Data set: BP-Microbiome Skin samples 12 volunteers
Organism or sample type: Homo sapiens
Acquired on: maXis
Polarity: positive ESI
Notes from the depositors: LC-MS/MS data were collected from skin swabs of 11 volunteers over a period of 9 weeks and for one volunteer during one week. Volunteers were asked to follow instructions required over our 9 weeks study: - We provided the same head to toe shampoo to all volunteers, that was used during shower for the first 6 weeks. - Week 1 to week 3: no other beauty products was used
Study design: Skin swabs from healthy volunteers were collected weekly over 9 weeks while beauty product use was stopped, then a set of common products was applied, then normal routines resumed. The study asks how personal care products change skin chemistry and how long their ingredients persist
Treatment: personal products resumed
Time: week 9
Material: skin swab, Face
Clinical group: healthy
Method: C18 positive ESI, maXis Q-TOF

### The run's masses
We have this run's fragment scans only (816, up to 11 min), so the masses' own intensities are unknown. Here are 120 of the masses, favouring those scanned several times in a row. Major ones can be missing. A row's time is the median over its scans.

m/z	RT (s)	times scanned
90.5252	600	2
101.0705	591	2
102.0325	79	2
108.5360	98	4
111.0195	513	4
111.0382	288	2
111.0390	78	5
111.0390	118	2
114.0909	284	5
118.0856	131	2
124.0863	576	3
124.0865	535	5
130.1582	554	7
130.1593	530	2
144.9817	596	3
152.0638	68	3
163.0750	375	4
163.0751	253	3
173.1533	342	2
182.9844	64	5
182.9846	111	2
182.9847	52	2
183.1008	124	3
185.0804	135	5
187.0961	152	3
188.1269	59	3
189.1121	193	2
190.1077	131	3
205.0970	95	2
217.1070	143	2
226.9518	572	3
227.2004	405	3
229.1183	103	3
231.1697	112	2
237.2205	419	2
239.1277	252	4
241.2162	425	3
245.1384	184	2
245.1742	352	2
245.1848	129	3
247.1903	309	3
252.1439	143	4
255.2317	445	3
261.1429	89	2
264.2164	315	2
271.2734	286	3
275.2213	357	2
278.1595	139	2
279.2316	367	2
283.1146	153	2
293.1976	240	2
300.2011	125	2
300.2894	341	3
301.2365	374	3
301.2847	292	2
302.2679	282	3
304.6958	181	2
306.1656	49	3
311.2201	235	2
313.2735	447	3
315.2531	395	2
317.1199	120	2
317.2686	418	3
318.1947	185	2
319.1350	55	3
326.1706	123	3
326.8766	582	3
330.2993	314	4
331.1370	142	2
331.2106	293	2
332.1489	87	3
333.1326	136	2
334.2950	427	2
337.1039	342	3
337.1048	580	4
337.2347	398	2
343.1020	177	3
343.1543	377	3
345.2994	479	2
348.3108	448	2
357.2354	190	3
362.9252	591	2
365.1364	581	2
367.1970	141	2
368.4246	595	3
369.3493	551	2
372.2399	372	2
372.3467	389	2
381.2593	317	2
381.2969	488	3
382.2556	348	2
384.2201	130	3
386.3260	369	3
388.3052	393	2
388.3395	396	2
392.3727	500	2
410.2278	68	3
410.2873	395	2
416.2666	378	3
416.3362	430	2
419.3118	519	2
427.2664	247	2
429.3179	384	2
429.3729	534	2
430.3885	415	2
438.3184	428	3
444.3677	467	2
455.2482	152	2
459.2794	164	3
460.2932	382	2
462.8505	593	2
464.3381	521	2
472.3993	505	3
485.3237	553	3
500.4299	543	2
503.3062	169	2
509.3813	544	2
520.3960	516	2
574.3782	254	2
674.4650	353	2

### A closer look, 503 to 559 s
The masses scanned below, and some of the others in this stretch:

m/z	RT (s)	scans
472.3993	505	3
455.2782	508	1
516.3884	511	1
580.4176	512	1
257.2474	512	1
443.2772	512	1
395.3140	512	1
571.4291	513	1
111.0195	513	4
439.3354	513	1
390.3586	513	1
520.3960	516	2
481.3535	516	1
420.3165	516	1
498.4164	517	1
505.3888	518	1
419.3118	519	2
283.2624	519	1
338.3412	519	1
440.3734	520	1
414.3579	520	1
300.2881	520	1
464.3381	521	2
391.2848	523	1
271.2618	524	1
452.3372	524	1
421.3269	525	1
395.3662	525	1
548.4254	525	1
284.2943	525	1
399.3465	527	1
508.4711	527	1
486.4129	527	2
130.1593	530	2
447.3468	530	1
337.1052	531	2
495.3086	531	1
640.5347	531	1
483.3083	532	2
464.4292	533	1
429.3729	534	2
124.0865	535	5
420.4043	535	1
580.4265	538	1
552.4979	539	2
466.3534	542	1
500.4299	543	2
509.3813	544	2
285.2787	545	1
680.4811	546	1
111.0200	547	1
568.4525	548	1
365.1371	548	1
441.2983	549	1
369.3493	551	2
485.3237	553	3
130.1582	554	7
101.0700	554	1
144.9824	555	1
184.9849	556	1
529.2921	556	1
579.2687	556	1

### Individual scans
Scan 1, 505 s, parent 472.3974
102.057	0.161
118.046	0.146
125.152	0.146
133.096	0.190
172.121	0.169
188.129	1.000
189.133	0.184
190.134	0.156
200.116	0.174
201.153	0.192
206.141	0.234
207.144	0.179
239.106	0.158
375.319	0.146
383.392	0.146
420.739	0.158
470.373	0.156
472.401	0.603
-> Best ion formula, uncertain: C27H54NO5+. This scan alone may not settle the call.

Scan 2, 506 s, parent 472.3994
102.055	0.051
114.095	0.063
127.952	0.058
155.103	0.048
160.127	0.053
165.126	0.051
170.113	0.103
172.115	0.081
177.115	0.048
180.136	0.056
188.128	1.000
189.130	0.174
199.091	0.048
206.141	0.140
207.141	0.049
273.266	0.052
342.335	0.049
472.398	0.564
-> Best ion formula, uncertain: C27H54NO5+.
Assigned peaks:
m/z 472.398 precursor
m/z 342.335 C21H44NO2+
m/z 188.128 C9H18NO3+
m/z 165.126 C11H17O+
m/z 102.055 C4H8NO2+

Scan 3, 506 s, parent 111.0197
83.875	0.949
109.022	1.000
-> Best ion formula, uncertain: C2H8O3P+. This scan alone may not settle the call. Much of the strong signal is not assigned to this ion.

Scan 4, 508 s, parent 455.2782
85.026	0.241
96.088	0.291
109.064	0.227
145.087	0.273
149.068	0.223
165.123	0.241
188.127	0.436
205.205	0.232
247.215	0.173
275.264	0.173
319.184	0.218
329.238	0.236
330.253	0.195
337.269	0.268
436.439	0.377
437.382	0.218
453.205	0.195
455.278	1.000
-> Best ion formula, uncertain: C26H40NaO5+. This ion alone may not settle the call. Much of the strong signal is not assigned to this ion.

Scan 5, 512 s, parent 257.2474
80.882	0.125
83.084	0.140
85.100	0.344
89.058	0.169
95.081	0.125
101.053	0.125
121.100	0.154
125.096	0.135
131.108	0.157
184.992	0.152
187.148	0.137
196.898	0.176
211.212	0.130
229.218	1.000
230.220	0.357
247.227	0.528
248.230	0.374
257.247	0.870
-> Best ion formula, uncertain: C16H33O2+. Much of the strong signal is not assigned to this ion.

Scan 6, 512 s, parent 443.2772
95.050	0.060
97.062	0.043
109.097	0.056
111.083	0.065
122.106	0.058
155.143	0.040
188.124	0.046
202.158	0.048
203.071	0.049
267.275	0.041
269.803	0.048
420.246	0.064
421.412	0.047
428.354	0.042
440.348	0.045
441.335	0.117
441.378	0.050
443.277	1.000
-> Best ion formula, uncertain: C25H40NaO5+. This ion alone may not settle the call.

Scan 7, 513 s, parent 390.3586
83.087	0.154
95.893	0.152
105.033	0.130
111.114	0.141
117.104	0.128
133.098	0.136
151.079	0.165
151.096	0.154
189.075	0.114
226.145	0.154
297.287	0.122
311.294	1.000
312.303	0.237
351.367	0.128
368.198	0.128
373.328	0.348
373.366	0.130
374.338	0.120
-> Best ion formula, uncertain: C22H48NO4+.

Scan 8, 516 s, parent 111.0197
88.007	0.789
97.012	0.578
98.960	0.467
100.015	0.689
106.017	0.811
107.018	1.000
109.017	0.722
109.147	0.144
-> Best ion formula, uncertain: C2H8O3P+. This scan alone may not settle the call. Much of the strong signal is not assigned to this ion.

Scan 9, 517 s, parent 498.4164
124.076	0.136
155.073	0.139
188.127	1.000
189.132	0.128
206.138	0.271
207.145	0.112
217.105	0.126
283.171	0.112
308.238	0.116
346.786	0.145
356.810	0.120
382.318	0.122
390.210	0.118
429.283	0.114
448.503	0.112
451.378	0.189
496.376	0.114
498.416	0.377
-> Tentative formulas, best first: C29H56NO5+ 0.48. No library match.

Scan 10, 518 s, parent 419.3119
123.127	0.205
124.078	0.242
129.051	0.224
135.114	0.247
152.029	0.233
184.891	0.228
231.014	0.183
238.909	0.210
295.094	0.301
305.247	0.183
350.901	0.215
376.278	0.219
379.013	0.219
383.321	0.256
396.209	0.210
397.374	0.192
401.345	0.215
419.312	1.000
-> Best ion formula, uncertain: C24H44NaO4+. This ion alone may not settle the call. Much of the strong signal is not assigned to this ion.

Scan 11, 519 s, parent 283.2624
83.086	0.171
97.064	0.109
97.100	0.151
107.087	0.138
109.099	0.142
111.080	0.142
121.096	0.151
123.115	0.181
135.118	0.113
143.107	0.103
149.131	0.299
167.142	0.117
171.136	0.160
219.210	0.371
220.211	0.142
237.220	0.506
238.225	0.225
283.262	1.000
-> Tentatively the lipid FA 16:1 ethyl ester (C18H34O2, [M+H]+).

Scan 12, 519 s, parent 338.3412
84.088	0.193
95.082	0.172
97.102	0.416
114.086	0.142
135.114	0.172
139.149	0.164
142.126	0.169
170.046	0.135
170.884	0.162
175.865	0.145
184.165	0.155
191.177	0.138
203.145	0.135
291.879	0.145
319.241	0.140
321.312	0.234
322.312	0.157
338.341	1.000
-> Best ion formula, uncertain: C22H44NO+. Much of the strong signal is not assigned to this ion.

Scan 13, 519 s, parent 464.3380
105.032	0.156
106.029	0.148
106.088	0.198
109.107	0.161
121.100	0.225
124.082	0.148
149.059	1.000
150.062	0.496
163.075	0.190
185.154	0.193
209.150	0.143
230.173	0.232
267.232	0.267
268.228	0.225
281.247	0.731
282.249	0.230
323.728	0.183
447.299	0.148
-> Best ion formula, uncertain: C27H46NO5+.
Assigned peaks:
m/z 281.247 C18H33O2+
m/z 268.228 C16H30NO2+
m/z 267.232 C17H31O2+
m/z 230.173 C12H24NO3+
m/z 185.154 C11H21O2+
m/z 163.075 C10H11O2+
m/z 149.059 C9H9O2+
m/z 121.100 C9H13+
m/z 106.029 C6H4NO+
m/z 105.032 C7H5O+

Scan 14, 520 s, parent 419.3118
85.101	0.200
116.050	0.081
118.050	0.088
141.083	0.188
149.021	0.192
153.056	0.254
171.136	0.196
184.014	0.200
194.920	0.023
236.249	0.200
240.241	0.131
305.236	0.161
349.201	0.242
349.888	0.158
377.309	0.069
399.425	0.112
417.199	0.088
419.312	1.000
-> Best ion formula, uncertain: C24H44NaO4+. This ion alone may not settle the call.

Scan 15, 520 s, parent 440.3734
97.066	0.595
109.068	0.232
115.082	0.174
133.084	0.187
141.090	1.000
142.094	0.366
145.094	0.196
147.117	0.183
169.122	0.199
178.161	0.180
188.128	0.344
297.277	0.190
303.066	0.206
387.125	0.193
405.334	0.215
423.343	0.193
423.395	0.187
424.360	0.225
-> Best ion formula, uncertain: C26H50NO4+. Much of the strong signal is not assigned to this ion.

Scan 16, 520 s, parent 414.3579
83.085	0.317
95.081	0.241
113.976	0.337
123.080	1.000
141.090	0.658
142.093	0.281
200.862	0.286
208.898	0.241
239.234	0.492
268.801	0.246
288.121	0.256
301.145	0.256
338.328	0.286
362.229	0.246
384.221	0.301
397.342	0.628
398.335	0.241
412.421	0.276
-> Best ion formula, uncertain: C24H48NO4+.

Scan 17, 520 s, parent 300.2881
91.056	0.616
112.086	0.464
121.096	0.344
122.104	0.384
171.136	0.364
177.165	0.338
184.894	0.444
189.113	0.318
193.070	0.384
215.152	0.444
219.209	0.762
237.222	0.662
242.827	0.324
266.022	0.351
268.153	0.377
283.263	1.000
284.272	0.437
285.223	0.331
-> Appears at about the same time as scan 11, and the two masses fit one molecule, C18H34O2, as [M+H]+ there and [M+NH4]+ here. The ion is then C18H38NO2+.

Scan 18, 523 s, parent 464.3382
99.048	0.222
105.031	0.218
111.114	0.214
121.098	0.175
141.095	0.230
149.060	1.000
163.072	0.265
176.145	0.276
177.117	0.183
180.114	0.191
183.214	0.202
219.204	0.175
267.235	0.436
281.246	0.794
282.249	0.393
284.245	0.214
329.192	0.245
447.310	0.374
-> Best ion formula, uncertain: C27H46NO5+. This scan alone may not settle the call. Much of the strong signal is not assigned to this ion.

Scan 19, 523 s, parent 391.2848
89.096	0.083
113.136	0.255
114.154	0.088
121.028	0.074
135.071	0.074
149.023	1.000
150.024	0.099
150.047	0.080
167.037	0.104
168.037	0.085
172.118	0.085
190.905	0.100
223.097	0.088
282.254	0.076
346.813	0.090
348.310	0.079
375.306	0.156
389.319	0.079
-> Likely formula C24H38O4 ([M+H]+, ion C24H39O4+). Likely class: Benzene and substituted derivatives.
Assigned peaks:
m/z 223.097 C12H15O4+
m/z 149.023 C8H5O3+
m/z 121.028 C7H5O2+
m/z 89.096 C5H13O+

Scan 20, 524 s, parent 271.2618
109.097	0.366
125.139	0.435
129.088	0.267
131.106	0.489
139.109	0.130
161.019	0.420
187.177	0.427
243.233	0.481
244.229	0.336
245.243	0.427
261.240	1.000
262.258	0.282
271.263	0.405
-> Best ion formula, uncertain: C17H35O2+. This scan alone may not settle the call. Much of the strong signal is not assigned to this ion.

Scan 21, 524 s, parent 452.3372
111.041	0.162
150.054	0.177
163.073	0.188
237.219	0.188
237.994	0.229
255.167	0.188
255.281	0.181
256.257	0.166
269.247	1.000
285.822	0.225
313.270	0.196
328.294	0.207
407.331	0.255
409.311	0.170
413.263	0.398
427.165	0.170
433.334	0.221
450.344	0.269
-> Best ion formula, uncertain: C26H46NO5+. This scan alone may not settle the call. Much of the strong signal is not assigned to this ion.

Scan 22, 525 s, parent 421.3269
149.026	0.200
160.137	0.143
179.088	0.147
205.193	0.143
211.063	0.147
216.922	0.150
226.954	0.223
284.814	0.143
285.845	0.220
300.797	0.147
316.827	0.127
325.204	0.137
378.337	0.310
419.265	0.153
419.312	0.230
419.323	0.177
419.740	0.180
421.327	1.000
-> Best ion formula, uncertain: C24H46NaO4+. This ion alone may not settle the call. Much of the strong signal is not assigned to this ion.

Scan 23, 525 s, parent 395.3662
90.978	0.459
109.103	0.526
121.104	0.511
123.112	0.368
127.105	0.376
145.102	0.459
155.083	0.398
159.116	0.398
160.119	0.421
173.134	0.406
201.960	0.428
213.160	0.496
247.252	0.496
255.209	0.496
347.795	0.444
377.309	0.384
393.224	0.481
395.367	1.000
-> Best ion formula, uncertain: C29H47+. This scan alone may not settle the call. Much of the strong signal is not assigned to this ion.

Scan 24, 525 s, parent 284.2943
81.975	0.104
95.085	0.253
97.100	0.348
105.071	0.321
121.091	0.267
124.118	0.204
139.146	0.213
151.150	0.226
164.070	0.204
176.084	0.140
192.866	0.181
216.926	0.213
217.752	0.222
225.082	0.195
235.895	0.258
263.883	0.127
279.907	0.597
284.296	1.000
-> Best ion formula, uncertain: C18H38NO+. Much of the strong signal is not assigned to this ion.

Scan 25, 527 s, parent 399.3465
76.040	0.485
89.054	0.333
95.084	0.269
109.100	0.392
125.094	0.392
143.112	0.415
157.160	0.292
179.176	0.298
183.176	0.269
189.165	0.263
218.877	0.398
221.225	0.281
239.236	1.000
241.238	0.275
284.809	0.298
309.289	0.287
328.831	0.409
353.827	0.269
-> Best ion formula, uncertain: C24H47O4+. Much of the strong signal is not assigned to this ion.

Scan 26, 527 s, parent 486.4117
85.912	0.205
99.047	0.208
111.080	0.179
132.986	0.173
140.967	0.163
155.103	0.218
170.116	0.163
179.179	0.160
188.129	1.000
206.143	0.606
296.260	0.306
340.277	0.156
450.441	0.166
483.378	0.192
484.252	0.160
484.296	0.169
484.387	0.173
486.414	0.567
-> Formula: undetermined. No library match.

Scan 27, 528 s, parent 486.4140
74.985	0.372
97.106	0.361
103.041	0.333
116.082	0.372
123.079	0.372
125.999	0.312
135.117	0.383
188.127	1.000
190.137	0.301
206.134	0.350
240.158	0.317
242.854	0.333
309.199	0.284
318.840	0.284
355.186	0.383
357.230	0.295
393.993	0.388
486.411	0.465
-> Best ion formula, uncertain: C26H57NNaO5+. This ion alone may not settle the call. Much of the strong signal is not assigned to this ion.

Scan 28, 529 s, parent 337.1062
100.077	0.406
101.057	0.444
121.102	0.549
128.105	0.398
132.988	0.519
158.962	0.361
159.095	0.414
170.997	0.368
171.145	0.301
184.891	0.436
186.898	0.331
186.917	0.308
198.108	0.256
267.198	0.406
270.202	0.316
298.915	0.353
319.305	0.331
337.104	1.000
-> Fragments with one fitting formula: 121.102 C9H13+, 100.077 C5H10NO+. Formula: undetermined. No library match.

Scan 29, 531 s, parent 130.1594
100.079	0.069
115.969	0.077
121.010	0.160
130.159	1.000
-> Best ion formula, uncertain: C8H20N+.

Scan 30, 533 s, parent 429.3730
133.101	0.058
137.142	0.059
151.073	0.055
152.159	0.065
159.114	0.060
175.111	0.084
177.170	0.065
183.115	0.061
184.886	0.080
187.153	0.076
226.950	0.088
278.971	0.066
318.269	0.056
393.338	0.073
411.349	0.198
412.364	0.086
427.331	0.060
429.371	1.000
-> Ion formula C29H49O2+; adduct and structure open. This scan alone may not settle the call.

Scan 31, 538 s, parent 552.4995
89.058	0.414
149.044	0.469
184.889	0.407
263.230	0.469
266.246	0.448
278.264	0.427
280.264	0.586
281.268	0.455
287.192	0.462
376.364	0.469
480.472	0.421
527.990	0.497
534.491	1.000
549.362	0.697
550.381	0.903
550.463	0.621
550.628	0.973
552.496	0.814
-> Best ion formula, uncertain: C34H66NO4+. Much of the strong signal is not assigned to this ion.

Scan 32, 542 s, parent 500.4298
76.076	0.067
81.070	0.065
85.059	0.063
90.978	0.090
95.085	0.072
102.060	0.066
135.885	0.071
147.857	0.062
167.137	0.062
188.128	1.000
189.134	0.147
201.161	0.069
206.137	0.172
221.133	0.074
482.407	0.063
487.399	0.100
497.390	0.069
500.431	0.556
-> Best ion formula, uncertain: C29H58NO5+.
Assigned peaks:
m/z 500.431 precursor
m/z 206.137 C9H20NO4+
m/z 188.128 C9H18NO3+
m/z 95.085 C7H11+
m/z 81.070 C6H9+
m/z 76.076 C3H10NO+

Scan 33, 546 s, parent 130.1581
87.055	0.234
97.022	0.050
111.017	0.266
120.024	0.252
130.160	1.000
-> Best ion formula, uncertain: C8H20N+. This scan alone may not settle the call.

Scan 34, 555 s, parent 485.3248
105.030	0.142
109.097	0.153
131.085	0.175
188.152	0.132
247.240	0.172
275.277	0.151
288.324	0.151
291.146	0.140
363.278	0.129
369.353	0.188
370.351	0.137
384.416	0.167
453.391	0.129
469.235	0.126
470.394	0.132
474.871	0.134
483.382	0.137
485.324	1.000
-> Best ion formula, uncertain: C23H50O8P+. The call may need more than this one scan. Much of the strong signal is not assigned to this ion.

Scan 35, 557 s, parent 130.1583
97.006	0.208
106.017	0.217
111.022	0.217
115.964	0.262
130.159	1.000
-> Best ion formula, uncertain: C8H20N+.

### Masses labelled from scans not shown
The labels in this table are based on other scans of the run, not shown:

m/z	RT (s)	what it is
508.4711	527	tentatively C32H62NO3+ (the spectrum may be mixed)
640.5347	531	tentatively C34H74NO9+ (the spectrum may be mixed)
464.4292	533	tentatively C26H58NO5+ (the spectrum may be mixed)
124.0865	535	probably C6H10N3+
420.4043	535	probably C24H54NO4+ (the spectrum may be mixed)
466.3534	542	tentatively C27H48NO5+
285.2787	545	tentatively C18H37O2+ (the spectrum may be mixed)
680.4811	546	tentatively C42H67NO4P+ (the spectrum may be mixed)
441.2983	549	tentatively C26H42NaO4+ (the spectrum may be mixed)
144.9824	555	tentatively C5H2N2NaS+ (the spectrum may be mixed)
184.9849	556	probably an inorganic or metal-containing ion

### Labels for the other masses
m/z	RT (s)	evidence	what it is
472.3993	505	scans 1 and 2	tentatively C27H54NO5+
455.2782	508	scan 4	tentatively C26H40NaO5+ (the spectrum may be mixed)
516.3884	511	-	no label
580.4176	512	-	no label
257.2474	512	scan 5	tentatively C16H33O2+ (the spectrum may be mixed)
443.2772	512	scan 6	tentatively C25H40NaO5+
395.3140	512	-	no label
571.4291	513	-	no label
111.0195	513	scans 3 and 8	tentatively C2H8O3P+ (the spectrum may be mixed)
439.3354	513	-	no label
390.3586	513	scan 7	tentatively C22H48NO4+
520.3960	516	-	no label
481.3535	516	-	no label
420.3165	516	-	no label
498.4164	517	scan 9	no label
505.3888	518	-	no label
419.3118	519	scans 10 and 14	tentatively C24H44NaO4+ (the spectrum may be mixed)
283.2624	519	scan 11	tentatively FA 16:1 ethyl ester, C18H34O2 [M+H]+
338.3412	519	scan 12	tentatively C22H44NO+ (the spectrum may be mixed)
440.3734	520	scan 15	tentatively C26H50NO4+ (the spectrum may be mixed)
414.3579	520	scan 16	tentatively C24H48NO4+
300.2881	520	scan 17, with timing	probably [M+NH4]+ of the molecule that gives 283.2624 (tentatively FA 16:1 ethyl ester)
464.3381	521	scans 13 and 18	tentatively C27H46NO5+
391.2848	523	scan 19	probably C24H38O4 [M+H]+
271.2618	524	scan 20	tentatively C17H35O2+ (the spectrum may be mixed)
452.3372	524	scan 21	tentatively C26H46NO5+ (the spectrum may be mixed)
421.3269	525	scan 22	tentatively C24H46NaO4+ (the spectrum may be mixed)
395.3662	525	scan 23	tentatively C29H47+ (the spectrum may be mixed)
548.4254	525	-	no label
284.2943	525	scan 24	tentatively C18H38NO+ (the spectrum may be mixed)
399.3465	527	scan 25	tentatively C24H47O4+ (the spectrum may be mixed)
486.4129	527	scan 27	tentatively C26H57NNaO5+ (the spectrum may be mixed)
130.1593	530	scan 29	tentatively C8H20N+
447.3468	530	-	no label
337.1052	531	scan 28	no label
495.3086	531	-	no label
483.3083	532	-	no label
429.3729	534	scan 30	probably C29H49O2+
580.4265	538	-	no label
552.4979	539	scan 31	tentatively C34H66NO4+ (the spectrum may be mixed)
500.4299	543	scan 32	tentatively C29H58NO5+
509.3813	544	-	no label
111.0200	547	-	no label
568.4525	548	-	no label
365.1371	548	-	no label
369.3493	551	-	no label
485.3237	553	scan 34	tentatively C23H50O8P+ (the spectrum may be mixed)
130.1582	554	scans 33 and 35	tentatively C8H20N+
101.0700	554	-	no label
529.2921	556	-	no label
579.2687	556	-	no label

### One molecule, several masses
- At 519 s, 2 masses probably come from one molecule, tentatively FA 16:1 ethyl ester (C18H34O2): 283.2624 [M+H]+ and 300.2881 [M+NH4]+.